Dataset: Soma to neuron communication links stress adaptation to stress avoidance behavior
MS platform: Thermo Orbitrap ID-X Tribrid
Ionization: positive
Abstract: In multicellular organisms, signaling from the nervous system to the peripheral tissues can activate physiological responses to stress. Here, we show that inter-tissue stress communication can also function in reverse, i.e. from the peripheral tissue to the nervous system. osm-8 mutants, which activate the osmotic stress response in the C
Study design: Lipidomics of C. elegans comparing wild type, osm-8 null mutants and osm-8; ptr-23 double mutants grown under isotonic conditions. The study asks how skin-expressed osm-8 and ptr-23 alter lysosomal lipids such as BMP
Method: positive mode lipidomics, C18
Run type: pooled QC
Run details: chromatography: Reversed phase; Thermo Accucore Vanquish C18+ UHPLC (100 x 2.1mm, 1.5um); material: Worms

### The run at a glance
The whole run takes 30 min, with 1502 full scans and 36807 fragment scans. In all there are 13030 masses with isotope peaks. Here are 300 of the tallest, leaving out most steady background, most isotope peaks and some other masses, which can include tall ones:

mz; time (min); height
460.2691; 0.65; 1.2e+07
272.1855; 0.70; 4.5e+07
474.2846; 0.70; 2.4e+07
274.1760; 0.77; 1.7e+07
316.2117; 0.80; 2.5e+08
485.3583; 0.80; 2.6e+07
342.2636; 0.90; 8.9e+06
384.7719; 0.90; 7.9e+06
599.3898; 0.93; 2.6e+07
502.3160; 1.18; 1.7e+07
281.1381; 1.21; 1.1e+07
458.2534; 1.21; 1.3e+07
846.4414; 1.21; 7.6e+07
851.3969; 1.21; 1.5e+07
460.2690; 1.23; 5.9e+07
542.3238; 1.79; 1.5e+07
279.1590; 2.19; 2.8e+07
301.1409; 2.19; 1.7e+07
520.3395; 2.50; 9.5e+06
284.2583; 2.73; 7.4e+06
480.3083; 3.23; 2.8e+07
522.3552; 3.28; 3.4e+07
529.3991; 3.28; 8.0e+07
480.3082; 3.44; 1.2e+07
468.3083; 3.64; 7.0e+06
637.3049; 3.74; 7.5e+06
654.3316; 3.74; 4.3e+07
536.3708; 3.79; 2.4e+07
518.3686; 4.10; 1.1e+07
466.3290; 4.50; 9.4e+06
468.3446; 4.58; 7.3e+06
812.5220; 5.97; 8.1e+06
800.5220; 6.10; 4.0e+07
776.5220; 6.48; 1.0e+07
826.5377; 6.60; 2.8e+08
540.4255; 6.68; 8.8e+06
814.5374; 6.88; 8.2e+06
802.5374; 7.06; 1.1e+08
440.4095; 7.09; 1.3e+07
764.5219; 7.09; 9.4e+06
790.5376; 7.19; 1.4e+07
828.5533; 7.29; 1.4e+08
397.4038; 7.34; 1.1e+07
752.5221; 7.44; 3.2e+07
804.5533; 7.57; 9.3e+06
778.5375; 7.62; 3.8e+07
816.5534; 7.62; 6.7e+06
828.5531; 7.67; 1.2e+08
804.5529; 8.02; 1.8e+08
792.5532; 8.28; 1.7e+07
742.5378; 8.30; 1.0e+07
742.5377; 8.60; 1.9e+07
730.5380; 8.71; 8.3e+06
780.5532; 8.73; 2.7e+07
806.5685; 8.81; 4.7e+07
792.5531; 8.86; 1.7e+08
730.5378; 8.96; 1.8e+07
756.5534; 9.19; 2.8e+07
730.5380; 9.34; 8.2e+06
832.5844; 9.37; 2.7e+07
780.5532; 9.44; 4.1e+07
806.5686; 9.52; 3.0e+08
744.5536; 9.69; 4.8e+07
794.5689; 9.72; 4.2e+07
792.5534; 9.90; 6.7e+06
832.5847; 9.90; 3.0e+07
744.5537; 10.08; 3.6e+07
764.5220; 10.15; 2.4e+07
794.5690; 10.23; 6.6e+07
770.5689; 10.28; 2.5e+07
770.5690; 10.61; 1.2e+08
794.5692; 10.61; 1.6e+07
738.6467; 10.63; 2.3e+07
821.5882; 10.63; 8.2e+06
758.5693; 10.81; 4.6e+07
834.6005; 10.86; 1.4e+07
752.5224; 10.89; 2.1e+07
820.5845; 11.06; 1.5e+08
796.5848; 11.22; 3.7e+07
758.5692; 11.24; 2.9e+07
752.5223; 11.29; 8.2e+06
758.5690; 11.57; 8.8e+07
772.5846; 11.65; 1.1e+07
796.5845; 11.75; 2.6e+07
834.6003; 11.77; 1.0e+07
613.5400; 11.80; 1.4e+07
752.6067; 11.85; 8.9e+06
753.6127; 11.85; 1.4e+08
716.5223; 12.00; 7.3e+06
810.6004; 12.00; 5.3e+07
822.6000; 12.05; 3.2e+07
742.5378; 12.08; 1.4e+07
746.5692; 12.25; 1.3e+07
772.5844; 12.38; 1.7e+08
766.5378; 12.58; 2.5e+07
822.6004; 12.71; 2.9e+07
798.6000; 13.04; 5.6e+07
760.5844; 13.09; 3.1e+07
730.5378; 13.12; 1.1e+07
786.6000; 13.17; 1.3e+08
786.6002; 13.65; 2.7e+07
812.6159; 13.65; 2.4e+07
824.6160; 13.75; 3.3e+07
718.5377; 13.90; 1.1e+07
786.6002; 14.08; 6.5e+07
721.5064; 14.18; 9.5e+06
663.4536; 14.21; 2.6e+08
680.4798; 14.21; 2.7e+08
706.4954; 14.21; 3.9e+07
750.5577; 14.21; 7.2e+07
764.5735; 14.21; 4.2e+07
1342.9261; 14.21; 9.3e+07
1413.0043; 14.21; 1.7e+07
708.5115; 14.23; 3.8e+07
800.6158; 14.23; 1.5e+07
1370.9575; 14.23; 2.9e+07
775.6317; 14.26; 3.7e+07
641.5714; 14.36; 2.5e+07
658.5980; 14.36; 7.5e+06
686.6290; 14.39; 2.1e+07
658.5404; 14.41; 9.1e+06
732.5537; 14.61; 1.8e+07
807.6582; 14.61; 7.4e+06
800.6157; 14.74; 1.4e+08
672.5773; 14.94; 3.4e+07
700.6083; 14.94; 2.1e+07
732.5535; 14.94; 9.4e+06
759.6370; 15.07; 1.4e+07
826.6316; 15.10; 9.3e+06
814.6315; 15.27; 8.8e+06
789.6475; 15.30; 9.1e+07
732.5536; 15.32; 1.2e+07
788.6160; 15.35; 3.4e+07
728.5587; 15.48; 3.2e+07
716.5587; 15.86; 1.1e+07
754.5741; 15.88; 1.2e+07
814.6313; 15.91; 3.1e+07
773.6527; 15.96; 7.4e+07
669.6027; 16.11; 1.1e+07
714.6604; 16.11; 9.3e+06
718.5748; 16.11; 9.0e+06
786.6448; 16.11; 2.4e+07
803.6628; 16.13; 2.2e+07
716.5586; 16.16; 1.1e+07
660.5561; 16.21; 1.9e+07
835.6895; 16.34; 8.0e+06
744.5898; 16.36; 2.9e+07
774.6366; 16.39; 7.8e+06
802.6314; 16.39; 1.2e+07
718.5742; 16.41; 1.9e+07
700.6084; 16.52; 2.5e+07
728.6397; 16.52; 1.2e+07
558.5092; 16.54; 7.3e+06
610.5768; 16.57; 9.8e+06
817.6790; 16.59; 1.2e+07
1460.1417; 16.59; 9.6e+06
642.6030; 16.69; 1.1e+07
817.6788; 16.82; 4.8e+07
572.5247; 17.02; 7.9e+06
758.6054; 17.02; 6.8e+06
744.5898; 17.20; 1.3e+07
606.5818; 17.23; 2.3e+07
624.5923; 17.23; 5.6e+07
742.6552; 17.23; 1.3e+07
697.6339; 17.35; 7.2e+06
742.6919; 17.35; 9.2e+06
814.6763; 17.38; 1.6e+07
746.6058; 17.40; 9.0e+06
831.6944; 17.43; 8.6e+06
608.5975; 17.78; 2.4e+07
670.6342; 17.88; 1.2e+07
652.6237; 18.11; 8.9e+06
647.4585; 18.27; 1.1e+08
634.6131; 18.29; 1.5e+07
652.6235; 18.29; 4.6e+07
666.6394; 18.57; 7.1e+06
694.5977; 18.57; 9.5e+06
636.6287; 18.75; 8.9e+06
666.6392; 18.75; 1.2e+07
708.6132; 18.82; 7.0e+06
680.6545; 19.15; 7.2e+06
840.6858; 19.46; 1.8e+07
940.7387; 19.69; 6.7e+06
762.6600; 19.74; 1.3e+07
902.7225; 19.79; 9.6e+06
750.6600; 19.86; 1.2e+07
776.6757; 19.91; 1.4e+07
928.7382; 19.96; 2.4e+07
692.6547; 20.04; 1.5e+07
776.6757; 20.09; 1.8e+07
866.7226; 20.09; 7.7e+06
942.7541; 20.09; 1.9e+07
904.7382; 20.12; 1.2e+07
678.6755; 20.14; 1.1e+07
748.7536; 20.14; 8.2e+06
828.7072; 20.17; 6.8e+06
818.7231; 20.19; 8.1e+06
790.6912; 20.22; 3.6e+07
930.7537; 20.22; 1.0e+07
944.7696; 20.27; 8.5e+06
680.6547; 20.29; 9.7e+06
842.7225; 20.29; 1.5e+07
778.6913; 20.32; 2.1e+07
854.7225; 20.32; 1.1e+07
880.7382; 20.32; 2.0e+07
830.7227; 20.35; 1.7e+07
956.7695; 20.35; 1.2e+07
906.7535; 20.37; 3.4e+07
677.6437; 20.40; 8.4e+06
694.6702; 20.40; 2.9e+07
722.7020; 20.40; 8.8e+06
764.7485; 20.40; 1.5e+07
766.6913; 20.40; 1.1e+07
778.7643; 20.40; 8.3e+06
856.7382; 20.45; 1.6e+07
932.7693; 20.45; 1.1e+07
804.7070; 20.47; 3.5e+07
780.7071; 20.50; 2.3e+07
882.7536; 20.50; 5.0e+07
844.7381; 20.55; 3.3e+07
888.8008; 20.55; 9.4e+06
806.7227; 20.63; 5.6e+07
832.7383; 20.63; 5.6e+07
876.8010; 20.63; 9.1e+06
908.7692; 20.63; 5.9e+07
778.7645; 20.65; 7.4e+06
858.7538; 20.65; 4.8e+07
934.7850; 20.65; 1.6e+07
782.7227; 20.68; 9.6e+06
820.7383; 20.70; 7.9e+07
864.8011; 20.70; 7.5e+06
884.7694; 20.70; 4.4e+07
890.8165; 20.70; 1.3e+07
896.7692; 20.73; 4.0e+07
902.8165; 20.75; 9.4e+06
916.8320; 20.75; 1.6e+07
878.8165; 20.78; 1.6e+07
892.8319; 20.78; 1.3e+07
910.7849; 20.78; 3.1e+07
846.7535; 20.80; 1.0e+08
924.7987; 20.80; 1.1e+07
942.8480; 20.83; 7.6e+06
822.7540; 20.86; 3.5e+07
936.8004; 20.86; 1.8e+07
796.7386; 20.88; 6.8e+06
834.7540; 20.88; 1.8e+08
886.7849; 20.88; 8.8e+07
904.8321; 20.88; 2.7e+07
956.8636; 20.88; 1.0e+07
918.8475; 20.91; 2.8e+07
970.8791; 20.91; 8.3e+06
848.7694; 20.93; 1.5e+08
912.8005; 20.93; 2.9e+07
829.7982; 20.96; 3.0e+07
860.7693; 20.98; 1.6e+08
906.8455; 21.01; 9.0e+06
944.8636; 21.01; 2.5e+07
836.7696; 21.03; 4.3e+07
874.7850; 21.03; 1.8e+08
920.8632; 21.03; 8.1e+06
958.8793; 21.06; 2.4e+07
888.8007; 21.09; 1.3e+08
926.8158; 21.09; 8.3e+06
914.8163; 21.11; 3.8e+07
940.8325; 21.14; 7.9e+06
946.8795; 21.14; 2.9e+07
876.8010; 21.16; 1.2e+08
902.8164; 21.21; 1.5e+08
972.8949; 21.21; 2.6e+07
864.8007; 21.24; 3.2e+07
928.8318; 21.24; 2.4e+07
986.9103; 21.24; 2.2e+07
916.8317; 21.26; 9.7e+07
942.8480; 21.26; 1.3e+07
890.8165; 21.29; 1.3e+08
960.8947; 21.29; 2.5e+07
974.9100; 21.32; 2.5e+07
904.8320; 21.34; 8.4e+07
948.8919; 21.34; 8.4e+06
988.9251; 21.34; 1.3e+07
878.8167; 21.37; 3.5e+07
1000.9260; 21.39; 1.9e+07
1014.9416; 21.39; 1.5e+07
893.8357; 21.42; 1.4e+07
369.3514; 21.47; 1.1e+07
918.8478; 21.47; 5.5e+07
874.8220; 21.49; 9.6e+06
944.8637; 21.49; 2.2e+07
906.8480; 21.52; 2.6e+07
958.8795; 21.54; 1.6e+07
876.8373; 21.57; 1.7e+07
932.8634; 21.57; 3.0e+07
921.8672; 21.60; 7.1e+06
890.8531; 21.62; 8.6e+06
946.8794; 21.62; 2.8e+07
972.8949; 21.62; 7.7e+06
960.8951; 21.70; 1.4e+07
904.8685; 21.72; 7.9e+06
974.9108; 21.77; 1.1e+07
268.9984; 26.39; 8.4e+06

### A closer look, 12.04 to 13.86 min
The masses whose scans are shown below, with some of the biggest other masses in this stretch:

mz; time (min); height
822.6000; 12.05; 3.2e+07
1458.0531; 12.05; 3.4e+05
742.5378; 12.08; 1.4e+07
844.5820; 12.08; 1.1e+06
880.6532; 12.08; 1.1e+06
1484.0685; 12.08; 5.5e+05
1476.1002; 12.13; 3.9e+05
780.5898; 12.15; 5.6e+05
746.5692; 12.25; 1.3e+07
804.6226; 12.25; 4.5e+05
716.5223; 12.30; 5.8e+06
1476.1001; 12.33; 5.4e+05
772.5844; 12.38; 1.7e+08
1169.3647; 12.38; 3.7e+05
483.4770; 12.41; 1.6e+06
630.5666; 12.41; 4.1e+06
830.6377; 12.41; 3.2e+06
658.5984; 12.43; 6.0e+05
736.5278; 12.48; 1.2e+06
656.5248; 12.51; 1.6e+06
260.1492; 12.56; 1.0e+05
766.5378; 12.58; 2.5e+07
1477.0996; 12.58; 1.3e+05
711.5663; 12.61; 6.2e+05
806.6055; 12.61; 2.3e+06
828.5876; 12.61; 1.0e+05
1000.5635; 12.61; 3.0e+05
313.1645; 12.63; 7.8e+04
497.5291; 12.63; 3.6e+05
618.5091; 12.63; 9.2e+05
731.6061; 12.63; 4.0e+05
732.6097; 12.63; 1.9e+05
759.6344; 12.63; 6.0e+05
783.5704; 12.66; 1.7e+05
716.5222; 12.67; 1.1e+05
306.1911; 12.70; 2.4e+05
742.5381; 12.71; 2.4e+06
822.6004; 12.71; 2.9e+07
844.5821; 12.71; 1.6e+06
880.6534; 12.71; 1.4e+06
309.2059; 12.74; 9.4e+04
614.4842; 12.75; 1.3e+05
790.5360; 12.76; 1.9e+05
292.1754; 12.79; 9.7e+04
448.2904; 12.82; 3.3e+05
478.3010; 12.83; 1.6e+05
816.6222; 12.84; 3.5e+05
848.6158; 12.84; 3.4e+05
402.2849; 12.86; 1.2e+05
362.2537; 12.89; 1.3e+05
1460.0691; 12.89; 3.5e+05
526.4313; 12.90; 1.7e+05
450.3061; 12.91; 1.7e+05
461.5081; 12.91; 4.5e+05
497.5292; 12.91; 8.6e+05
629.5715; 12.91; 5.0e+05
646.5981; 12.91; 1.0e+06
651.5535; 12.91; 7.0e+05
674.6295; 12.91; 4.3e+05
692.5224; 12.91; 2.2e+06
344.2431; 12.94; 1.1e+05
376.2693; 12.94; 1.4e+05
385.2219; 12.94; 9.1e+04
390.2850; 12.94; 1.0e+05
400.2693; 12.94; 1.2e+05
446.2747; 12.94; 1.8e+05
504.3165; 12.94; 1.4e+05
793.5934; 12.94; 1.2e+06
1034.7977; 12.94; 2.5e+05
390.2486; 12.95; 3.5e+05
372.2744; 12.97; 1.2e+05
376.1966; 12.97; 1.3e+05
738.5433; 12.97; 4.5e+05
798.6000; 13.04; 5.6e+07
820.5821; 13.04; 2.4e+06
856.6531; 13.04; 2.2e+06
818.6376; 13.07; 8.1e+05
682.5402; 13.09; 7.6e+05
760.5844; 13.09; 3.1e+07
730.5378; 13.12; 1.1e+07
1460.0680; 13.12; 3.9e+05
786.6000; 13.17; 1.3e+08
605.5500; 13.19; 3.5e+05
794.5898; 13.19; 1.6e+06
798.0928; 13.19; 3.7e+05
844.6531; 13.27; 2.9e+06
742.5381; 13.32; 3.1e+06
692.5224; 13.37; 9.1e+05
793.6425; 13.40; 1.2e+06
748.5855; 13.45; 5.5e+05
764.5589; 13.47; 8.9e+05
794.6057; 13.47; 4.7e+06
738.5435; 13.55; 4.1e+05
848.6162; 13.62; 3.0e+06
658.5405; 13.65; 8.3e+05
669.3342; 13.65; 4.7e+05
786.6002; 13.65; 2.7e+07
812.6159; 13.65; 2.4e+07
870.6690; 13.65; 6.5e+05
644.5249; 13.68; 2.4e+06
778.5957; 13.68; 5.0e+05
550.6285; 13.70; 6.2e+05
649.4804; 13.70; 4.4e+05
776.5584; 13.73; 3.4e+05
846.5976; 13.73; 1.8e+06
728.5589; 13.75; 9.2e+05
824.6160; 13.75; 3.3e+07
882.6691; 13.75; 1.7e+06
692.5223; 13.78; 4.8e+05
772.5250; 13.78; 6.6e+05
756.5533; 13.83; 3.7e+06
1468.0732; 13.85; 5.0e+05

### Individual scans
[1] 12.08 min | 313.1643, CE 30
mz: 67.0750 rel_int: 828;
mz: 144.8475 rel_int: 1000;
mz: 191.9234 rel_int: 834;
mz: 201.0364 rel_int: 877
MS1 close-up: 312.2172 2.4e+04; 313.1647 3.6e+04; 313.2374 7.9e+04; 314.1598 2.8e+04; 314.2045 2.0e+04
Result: Best ion formula, uncertain: C16H25O6+. Another ion of the same compound would help confirm this. Some main peaks are unassigned, so the spectrum may be mixed. The spectrum may be mixed.

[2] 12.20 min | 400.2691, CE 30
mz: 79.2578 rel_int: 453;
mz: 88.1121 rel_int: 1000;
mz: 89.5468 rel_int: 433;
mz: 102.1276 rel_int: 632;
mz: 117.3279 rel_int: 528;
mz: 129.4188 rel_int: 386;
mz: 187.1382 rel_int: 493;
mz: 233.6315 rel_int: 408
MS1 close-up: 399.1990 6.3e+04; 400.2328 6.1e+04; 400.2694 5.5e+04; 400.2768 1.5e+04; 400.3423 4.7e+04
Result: Best ion formula, uncertain: C21H38NO6+. Another ion of the same compound would help confirm this. Some main peaks are unassigned, so the spectrum may be mixed. The spectrum may be mixed.

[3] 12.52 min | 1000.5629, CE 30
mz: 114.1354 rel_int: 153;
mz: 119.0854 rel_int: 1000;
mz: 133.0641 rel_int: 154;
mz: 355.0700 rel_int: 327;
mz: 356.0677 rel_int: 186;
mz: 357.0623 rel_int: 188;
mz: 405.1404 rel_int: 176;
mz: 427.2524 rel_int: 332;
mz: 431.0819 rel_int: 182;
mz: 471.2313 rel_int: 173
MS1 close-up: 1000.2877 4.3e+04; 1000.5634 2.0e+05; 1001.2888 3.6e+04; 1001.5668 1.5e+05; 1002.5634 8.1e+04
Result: Low-mass fragments fit 133.0641 C9H9O+, 119.0854 C9H11+. No formula scored well. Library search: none.

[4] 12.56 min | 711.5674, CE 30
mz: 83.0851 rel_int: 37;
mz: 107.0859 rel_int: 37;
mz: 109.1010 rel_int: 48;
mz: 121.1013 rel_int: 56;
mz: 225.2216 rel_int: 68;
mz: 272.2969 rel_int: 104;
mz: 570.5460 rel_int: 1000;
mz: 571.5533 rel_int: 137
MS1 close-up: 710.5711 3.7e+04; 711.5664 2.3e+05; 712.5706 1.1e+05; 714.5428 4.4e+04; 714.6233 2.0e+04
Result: Low-mass fragments fit 121.1013 C9H13+. Candidate ion formulas, none certain: C44H75N2O5+, score 0.22. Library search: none.

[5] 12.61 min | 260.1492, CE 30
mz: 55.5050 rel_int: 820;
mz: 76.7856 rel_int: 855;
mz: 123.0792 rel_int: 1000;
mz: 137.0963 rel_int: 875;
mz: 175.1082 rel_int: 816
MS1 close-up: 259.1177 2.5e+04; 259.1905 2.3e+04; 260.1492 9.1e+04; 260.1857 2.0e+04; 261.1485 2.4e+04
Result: Best ion formula, uncertain: C12H22NO5+. Some main peaks are unassigned, so the spectrum may be mixed.

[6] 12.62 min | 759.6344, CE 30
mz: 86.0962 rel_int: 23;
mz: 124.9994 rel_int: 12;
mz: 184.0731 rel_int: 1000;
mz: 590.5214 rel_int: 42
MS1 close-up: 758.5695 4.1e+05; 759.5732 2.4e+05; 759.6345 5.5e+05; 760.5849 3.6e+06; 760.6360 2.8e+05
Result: Probably SM 38:1;O2, C43H87N2O6P, as [M+H]+. (p = 0.71).
Peak formulas, by exact mass: 184.0731 C5H15NO4P+

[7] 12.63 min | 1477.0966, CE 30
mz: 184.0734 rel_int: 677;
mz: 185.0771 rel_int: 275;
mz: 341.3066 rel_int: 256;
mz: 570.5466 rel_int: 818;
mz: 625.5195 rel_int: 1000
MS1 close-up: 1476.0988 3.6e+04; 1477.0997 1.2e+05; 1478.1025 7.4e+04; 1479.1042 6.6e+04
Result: Composition C80H156N3O16P2+; not identified further. Another ion of the same compound would help confirm this. Some main peaks are unassigned, so the spectrum may be mixed.

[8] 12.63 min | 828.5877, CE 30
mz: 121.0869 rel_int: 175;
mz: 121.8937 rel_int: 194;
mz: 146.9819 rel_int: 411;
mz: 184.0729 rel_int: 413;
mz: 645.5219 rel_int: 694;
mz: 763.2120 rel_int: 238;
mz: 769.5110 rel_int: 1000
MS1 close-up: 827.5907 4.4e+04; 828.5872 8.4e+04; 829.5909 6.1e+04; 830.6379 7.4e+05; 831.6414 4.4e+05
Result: Best ion formula, uncertain: C47H84NNaO7P+.
Peak formulas, by exact mass: 146.9819 C2H5NaO4P+; 769.5110 C44H75NaO7P+ (loss of C3H9N)

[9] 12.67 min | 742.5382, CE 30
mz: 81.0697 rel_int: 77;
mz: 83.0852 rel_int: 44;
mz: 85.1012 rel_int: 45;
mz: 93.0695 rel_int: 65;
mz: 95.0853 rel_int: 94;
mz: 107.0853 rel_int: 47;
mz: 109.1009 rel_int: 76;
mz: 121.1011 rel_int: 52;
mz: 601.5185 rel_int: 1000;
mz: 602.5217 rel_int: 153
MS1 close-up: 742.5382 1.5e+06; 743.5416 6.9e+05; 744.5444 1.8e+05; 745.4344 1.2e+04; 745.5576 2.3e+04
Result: Lipid: PE 36:3 (C41H76NO8P, [M+H]+).
Peak formulas, by exact mass: 81.0697 C6H9+; 83.0852 C6H11+; 85.1012 C6H13+; 93.0695 C7H9+; 95.0853 C7H11+; 107.0853 C8H11+; 109.1009 C8H13+; 121.1011 C9H13+; 601.5185 C39H69O4+

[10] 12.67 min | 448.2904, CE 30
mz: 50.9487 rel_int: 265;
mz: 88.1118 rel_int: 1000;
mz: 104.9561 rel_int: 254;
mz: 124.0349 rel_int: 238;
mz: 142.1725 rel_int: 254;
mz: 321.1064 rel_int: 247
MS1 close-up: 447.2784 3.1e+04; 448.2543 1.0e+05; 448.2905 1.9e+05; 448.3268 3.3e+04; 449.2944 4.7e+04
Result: Low-mass fragments fit 88.1118 C5H14N+. Candidate ion formulas, none certain: C22H42NO8+, score 0.09. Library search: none.

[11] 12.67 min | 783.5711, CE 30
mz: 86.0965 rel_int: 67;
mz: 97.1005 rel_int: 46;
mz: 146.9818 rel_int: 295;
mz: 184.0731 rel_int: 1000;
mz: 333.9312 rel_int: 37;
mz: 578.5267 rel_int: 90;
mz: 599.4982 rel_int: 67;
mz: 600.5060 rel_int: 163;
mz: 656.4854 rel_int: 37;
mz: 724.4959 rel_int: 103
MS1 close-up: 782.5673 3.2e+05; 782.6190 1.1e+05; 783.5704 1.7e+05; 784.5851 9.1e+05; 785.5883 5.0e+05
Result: Best ion formula, uncertain: C42H82NNaO8P+. The selected precursor is its M+1 isotope peak. (p = 0.79)

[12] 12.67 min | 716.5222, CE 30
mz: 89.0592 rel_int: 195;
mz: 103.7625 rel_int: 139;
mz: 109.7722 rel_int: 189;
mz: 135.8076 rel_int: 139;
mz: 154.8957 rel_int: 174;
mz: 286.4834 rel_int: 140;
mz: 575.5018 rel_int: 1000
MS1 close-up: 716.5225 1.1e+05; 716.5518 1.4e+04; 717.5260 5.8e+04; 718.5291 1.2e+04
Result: Composition C39H75NO8P+; not identified further. (p = 0.90).
Peak formulas, by exact mass: 575.5018 C37H67O4+

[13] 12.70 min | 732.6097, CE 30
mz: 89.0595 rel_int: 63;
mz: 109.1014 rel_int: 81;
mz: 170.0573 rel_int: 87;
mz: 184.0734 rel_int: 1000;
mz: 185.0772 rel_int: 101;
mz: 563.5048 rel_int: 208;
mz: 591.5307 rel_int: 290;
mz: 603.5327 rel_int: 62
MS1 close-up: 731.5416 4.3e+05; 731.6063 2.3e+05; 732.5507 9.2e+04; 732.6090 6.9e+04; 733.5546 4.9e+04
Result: Composition C41H84N2O6P+; not identified further. The selected precursor is its M+1 isotope peak. (p = 0.98) The spectrum may be mixed.

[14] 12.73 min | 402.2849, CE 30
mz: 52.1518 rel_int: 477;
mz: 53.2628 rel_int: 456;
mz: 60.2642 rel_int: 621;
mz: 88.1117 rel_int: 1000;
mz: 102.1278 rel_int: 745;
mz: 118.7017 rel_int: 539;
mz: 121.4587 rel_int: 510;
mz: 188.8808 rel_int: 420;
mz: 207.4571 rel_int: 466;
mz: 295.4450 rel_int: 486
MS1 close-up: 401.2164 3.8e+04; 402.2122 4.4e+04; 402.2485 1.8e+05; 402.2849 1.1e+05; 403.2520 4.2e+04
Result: Best ion formula, uncertain: C21H40NO6+. Some main peaks are unassigned, so the spectrum may be mixed. The spectrum may be mixed.

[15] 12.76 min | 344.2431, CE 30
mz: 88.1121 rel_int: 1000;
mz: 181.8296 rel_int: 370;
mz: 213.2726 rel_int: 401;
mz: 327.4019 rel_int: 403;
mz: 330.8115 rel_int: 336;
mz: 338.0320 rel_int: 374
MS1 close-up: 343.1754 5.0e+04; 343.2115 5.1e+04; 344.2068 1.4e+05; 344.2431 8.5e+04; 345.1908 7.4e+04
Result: Best ion formula, uncertain: C18H34NO5+. A better scan would help confirm this. Some main peaks are unassigned, so the spectrum may be mixed. The spectrum may be mixed.

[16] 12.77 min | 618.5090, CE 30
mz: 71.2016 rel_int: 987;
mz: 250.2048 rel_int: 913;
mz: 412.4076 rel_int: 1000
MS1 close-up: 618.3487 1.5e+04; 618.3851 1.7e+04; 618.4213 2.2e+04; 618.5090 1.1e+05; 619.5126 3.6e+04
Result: Composition C38H68NO5+; not identified further. A better scan would help confirm this. Some main peaks are unassigned, so the spectrum may be mixed.

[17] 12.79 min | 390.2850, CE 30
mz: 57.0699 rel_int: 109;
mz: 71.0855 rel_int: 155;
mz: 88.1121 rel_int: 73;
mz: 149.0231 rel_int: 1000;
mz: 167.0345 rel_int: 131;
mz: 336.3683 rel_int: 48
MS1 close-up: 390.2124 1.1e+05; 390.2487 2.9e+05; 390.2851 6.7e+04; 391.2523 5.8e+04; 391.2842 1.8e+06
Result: Best ion formula, uncertain: C20H40NO6+. Another ion of the same compound would help confirm this. (p = 0.75) The spectrum may be mixed.
Peak formulas, by exact mass: 57.0699 C4H9+; 71.0855 C5H11+; 88.1121 C5H14N+; 149.0231 C8H5O3+; 167.0345 C8H7O4+

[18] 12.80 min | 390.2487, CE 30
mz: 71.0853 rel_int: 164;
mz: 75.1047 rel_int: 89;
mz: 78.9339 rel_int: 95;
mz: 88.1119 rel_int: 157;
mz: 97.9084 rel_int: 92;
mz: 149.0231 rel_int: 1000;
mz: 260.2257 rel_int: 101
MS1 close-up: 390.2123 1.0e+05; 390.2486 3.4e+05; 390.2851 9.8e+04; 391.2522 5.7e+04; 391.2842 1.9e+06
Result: Low-mass fragments fit 88.1119 C5H14N+, 71.0853 C5H11+. No formula scored well. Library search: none.

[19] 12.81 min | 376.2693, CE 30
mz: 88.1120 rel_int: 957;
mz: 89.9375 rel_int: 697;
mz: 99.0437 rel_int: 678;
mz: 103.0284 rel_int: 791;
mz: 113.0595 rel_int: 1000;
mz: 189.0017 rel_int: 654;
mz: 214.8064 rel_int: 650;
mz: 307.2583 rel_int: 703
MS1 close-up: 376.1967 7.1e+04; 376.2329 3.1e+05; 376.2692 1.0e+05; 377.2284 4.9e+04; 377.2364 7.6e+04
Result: Best ion formula, uncertain: C19H38NO6+. A better scan would help confirm this. Some main peaks are unassigned, so the spectrum may be mixed. The spectrum may be mixed.

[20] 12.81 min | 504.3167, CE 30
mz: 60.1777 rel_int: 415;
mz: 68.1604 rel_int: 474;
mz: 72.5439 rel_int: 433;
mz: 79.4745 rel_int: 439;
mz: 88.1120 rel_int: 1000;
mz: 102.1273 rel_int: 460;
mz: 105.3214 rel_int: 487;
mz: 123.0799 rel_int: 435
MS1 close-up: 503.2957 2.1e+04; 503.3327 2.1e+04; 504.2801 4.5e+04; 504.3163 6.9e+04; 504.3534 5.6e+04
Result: Best ion formula, uncertain: C25H46NO9+. Some main peaks are unassigned, so the spectrum may be mixed. The spectrum may be mixed.

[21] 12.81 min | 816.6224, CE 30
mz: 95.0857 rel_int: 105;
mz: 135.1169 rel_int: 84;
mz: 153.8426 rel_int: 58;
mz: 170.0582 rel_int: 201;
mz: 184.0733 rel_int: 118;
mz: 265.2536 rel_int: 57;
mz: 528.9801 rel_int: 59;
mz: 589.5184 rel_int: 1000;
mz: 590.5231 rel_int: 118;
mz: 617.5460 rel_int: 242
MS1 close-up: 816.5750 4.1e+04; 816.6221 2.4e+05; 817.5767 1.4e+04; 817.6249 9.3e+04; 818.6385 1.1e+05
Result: Low-mass fragments fit 135.1169 C10H15+, 95.0857 C7H11+. No formula scored well. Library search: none.

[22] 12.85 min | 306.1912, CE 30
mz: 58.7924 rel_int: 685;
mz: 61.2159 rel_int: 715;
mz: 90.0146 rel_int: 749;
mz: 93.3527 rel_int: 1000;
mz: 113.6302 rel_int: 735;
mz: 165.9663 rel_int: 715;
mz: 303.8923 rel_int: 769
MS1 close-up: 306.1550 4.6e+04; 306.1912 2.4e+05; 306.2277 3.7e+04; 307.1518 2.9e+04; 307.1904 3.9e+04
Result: Best ion formula, uncertain: C14H28NO6+. Another ion of the same compound would help confirm this. Some main peaks are unassigned, so the spectrum may be mixed.

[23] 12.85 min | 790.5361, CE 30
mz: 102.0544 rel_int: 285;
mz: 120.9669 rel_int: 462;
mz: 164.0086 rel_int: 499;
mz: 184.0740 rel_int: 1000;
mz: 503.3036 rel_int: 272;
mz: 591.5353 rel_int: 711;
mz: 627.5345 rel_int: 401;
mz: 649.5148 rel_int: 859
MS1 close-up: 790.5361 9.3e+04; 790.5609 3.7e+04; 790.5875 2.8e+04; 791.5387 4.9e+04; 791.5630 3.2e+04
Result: Best ion formula, uncertain: C43H78NNaO8P+. A better scan would help confirm this. (p = 0.80).
Peak formulas, by exact mass: 102.0544 C4H8NO2+; 164.0086 C2H8NNaO4P+; 591.5353 C38H71O4+; 627.5345 C41H71O4+; 649.5148 C41H70NaO4+

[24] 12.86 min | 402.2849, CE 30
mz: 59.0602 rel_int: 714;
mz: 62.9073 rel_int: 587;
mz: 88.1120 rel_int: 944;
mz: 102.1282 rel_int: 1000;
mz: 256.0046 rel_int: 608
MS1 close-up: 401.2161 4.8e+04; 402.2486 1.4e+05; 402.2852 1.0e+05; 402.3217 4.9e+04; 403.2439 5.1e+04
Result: Best ion formula, uncertain: C21H40NO6+. (p = 0.58) The spectrum may be mixed.
Peak formulas, by exact mass: 88.1120 C5H14N+; 102.1282 C6H16N+

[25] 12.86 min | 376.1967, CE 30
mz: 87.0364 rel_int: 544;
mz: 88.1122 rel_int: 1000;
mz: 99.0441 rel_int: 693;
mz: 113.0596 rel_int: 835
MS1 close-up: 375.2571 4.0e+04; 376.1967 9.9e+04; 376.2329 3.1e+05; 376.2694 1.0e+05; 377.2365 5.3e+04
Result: Best ion formula, uncertain: C17H30NO8+. The call may need more than this one scan. (p = 0.71) The spectrum may be mixed.
Peak formulas, by exact mass: 99.0441 C5H7O2+; 113.0596 C6H9O2+

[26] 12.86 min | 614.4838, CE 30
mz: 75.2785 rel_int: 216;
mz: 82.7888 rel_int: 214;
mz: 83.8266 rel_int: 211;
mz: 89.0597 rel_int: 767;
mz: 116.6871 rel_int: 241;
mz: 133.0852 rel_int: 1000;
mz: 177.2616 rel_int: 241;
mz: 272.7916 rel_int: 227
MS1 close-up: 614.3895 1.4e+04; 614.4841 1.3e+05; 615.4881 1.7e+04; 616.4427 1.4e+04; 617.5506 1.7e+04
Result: C31H68NO10+; most likely C31H64O10 as [M+NH4]+. No structure assigned. (p = 0.72).
Structure candidates for C31H64O10 [M+NH4]+, most likely first: CCCCCCCCCCCCCOCCOCCOCCOCCOCCOCCOCCOCCOCCO, p=24%; other, p=76%
Peak formulas, by exact mass: 89.0597 C4H9O2+; 133.0852 C6H13O3+

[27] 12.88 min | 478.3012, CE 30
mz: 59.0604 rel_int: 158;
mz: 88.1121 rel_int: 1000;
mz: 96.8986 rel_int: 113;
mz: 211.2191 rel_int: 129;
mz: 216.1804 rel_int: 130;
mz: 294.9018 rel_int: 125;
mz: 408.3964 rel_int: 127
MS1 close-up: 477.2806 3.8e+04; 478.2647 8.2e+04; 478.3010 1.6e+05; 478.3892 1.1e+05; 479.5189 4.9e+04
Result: Low-mass fragments fit 88.1121 C5H14N+, 59.0604 C2H7N2+. No formula scored well. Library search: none. The spectrum may be mixed.

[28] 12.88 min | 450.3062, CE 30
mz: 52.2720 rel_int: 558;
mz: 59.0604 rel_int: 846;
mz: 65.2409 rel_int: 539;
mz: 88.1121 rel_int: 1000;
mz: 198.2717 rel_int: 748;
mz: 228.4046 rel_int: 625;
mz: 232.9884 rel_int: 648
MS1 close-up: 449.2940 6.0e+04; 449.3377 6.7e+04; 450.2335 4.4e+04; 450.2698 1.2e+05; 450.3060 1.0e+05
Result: Best ion formula, uncertain: C22H44NO8+. Another ion of the same compound would help confirm this. Some main peaks are unassigned, so the spectrum may be mixed. The spectrum may be mixed.

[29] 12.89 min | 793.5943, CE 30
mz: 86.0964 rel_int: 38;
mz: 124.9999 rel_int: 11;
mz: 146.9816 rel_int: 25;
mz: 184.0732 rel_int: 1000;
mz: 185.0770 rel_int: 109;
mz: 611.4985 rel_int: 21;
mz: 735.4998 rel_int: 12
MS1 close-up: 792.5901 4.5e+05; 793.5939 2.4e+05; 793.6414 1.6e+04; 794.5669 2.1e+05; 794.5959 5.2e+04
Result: Probably PC 38:4, C46H84NO8P, as [M+H-H2O]+. The selected precursor is its M+1 isotope peak. (p = 0.81)

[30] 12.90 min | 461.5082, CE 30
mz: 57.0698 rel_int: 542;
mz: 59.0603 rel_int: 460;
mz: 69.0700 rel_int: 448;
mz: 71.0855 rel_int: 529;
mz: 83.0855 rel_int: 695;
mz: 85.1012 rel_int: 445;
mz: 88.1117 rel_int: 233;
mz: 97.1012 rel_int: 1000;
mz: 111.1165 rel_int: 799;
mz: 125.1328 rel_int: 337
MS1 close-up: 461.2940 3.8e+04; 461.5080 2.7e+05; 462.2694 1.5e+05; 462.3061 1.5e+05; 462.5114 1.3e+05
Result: Low-mass fragments fit 111.1165 C8H15+, 97.1012 C7H13+, 88.1117 C5H14N+, 85.1012 C6H13+, 83.0855 C6H11+, 71.0855 C5H11+, 69.0700 C5H9+, 59.0603 C2H7N2+, 57.0698 C4H9+. No formula scored well. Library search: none. The spectrum may be mixed.

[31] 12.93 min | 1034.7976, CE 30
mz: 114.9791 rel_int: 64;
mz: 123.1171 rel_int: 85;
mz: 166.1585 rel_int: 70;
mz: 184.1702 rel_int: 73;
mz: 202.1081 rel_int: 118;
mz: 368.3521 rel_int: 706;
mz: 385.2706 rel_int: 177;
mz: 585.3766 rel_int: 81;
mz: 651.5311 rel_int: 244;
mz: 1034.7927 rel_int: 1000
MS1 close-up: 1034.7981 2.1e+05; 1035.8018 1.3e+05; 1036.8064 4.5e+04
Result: Low-mass fragments fit 166.1585 C11H20N+. No formula scored well. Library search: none.

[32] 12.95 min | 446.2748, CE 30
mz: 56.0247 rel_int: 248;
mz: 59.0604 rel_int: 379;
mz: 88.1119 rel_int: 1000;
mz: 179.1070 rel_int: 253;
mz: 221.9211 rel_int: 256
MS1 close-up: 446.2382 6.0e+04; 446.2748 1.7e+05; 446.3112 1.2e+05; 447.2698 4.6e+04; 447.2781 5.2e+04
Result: Low-mass fragments fit 88.1119 C5H14N+, 59.0604 C2H7N2+. No formula scored well. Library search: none. The spectrum may be mixed.

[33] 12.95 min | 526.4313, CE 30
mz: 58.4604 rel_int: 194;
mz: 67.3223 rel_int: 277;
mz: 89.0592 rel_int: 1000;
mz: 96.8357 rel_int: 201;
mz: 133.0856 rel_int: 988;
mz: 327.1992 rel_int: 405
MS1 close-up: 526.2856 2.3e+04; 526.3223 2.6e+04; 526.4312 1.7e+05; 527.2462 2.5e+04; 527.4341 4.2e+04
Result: C27H60NO8+; most likely C27H56O8 as [M+NH4]+. No structure assigned. (p = 0.98)

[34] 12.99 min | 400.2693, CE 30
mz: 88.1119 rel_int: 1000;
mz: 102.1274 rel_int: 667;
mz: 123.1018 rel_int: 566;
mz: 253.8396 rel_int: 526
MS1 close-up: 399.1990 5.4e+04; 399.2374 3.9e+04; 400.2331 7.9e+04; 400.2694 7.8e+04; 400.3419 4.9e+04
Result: Best ion formula, uncertain: C21H38NO6+. A better scan would help confirm this. (p = 0.83) The spectrum may be mixed.
Peak formulas, by exact mass: 88.1119 C5H14N+; 102.1274 C6H16N+

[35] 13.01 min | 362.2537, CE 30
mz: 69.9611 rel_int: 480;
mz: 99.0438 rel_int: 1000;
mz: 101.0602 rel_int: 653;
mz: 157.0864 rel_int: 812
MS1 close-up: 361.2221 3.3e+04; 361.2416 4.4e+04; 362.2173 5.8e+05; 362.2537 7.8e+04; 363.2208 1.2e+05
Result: Best ion formula, uncertain: C18H36NO6+. (p = 0.90) The spectrum may be mixed.
Peak formulas, by exact mass: 99.0438 C5H7O2+; 101.0602 C5H9O2+; 157.0864 C8H13O3+

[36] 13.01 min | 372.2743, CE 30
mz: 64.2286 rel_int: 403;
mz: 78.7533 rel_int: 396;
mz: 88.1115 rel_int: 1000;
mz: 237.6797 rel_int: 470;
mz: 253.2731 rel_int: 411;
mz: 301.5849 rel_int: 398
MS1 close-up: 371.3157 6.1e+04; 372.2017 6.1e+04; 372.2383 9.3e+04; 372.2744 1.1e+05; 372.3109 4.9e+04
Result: Best ion formula, uncertain: C20H38NO5+. A better scan would help confirm this. Some main peaks are unassigned, so the spectrum may be mixed. The spectrum may be mixed.

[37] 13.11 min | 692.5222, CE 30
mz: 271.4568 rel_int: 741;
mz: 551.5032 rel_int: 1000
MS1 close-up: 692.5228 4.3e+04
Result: Composition C37H75NO8P+; not identified further. A better scan would help confirm this. (p = 0.97).
Peak formulas, by exact mass: 551.5032 C35H67O4+

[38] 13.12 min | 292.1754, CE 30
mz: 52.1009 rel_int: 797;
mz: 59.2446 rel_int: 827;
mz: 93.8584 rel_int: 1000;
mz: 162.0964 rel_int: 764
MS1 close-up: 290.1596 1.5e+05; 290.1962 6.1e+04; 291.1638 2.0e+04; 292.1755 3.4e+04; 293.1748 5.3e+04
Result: Best ion formula, uncertain: C13H26NO6+. Another ion of the same compound would help confirm this. Some main peaks are unassigned, so the spectrum may be mixed.

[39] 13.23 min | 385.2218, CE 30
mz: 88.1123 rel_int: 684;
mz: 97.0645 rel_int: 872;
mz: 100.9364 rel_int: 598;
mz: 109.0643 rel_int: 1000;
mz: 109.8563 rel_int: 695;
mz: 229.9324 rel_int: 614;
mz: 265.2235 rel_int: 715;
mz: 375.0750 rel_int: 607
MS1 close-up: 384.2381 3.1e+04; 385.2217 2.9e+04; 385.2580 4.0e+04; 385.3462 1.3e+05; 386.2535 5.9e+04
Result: Best ion formula, uncertain: C20H33O7+. A better scan would help confirm this. Some main peaks are unassigned, so the spectrum may be mixed. The spectrum may be mixed.

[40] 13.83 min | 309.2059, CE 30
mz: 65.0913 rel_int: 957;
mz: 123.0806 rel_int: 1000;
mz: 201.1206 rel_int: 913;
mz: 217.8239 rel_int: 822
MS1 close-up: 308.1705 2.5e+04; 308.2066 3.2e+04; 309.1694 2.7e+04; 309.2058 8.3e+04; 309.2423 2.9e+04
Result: Best ion formula, uncertain: C18H29O4+. Some main peaks are unassigned, so the spectrum may be mixed.

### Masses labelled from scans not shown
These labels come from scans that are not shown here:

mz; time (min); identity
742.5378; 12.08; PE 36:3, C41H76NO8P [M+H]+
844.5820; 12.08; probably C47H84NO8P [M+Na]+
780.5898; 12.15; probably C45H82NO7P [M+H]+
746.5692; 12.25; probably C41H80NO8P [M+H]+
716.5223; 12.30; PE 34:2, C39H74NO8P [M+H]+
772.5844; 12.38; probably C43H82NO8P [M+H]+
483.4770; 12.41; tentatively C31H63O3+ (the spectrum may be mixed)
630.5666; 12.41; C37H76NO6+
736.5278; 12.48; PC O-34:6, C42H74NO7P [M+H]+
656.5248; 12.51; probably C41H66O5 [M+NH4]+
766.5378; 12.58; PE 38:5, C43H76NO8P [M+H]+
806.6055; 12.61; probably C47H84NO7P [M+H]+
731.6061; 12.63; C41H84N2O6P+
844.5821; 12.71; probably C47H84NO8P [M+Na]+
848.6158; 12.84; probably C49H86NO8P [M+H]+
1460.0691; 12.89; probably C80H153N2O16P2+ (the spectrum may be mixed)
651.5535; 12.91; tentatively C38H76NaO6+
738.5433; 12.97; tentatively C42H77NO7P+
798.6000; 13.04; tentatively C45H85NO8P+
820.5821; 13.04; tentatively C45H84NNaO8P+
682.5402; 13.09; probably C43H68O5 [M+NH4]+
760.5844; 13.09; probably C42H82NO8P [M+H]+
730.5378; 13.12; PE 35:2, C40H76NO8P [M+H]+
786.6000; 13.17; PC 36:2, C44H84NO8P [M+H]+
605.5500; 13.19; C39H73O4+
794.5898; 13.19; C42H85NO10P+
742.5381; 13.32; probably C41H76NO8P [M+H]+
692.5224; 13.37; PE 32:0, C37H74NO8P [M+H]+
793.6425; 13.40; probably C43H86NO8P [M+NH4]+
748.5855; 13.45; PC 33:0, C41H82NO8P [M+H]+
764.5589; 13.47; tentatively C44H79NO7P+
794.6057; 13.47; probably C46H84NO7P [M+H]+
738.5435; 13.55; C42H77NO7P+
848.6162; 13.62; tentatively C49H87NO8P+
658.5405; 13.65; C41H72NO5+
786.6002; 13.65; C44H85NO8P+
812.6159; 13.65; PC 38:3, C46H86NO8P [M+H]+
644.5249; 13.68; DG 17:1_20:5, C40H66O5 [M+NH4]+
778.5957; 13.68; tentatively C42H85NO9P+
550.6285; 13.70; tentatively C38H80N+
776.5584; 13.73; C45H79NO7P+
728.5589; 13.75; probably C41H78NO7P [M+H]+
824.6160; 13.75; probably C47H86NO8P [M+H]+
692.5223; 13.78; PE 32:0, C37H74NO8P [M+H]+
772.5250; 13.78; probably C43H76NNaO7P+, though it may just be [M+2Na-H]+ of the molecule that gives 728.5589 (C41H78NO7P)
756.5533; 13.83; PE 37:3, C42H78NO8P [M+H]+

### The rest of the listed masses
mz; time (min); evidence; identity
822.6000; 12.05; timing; probably [M+H]+ of the molecule that gives 844.5820 (C47H84NO8P)
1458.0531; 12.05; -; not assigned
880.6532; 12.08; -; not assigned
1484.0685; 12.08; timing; probably [2M+H]+ of the molecule that gives 742.5378 (PE 36:3)
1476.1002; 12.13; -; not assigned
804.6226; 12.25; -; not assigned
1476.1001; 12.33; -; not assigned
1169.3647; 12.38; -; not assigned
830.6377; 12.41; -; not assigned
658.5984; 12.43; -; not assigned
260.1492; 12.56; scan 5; tentatively C12H22NO5+ (the spectrum may be mixed)
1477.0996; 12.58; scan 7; probably C80H156N3O16P2+ (the spectrum may be mixed)
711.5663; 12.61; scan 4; not assigned
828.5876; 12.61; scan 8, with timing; probably [M+Na]+ of the molecule that gives 806.6055 (C47H84NO7P)
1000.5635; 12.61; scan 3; not assigned
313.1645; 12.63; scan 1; tentatively C16H25O6+ (the spectrum may be mixed)
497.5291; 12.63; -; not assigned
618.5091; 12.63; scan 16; probably C38H68NO5+ (the spectrum may be mixed)
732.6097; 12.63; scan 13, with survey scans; probably an isotope peak of 731.6061
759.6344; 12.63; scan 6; likely SM 38:1;O2, C43H87N2O6P [M+H]+
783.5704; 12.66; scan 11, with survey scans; probably an isotope peak of 782.5656
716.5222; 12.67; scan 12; C39H75NO8P+
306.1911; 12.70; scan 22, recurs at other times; tentatively C14H28NO6+ (the spectrum may be mixed) (perhaps background, or a peak's tail)
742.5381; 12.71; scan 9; PE 36:3, C41H76NO8P [M+H]+
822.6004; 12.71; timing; probably [M+H]+ of the molecule that gives 844.5821 (C47H84NO8P)
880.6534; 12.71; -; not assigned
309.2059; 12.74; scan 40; tentatively C18H29O4+ (the spectrum may be mixed)
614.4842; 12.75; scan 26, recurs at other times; probably C31H64O10 [M+NH4]+ (perhaps background, or a peak's tail)
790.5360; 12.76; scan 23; tentatively C43H78NNaO8P+
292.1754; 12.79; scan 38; tentatively C13H26NO6+ (the spectrum may be mixed)
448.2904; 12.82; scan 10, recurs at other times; not assigned (perhaps background, or a peak's tail)
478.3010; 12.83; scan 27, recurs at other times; not assigned (perhaps background, or a peak's tail)
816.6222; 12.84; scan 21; not assigned
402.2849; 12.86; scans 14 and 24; tentatively C21H40NO6+ (the spectrum may be mixed)
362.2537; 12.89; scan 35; tentatively C18H36NO6+ (the spectrum may be mixed)
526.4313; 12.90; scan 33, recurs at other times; probably C27H56O8 [M+NH4]+ (perhaps background, or a peak's tail)
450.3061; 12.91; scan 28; tentatively C22H44NO8+ (the spectrum may be mixed)
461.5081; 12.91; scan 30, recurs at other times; not assigned (perhaps background, or a peak's tail)
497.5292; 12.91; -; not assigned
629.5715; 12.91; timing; probably [M+H]+ of the molecule that gives 651.5535 (tentatively C38H76O6)
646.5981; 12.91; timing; probably [M+NH4]+ of the molecule that gives 651.5535 (tentatively C38H76O6)
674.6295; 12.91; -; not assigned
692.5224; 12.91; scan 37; probably C37H75NO8P+
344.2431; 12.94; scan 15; tentatively C18H34NO5+ (the spectrum may be mixed)
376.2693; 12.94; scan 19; tentatively C19H38NO6+ (the spectrum may be mixed)
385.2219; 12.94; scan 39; tentatively C20H33O7+ (the spectrum may be mixed)
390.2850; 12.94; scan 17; tentatively C20H40NO6+ (the spectrum may be mixed)
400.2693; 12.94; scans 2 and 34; tentatively C21H38NO6+ (the spectrum may be mixed)
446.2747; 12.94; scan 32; not assigned
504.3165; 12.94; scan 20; tentatively C25H46NO9+ (the spectrum may be mixed)
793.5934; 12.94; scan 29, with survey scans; probably an isotope peak of 792.5899
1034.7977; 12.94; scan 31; not assigned
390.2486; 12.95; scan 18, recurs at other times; not assigned (perhaps background, or a peak's tail)
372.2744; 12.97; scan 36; tentatively C20H38NO5+ (the spectrum may be mixed)
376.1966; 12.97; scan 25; tentatively C17H30NO8+ (the spectrum may be mixed)
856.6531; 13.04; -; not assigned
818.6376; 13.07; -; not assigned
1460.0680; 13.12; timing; probably [2M+H]+ of the molecule that gives 730.5378 (PE 35:2)
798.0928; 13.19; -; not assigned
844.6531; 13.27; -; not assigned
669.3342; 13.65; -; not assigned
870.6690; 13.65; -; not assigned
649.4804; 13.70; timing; probably [M+Na]+ of the molecule that gives 644.5249 (DG 17:1_20:5)
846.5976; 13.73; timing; probably [M+Na]+ of the molecule that gives 824.6160 (C47H86NO8P)
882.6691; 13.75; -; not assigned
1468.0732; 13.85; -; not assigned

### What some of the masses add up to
- At 12.08 min, 2 masses probably come from one molecule, PE 36:3 (C41H76NO8P): 742.5378 [M+H]+ and 1484.0685 [2M+H]+.
- At 12.08 min, 2 masses probably come from one molecule, C47H84NO8P: 844.5820 [M+Na]+ and 822.6000 [M+H]+.
- At 12.61 min, 2 masses probably come from one molecule, C47H84NO7P: 806.6055 [M+H]+ and 828.5876 [M+Na]+.
- At 12.71 min, 2 masses probably come from one molecule, C47H84NO8P: 844.5821 [M+Na]+ and 822.6004 [M+H]+.
- At 12.91 min, 3 masses probably come from one molecule, C38H76O6: 651.5535 [M+Na]+, 629.5715 [M+H]+ and 646.5981 [M+NH4]+.
- At 13.12 min, 2 masses probably come from one molecule, PE 35:2 (C40H76NO8P): 730.5378 [M+H]+ and 1460.0680 [2M+H]+.
- At 13.68 min, 2 masses probably come from one molecule, DG 17:1_20:5 (C40H66O5): 644.5249 [M+NH4]+ and 649.4804 [M+Na]+.
- At 13.75 min, 2 masses probably come from one molecule, C47H86NO8P: 824.6160 [M+H]+ and 846.5976 [M+Na]+.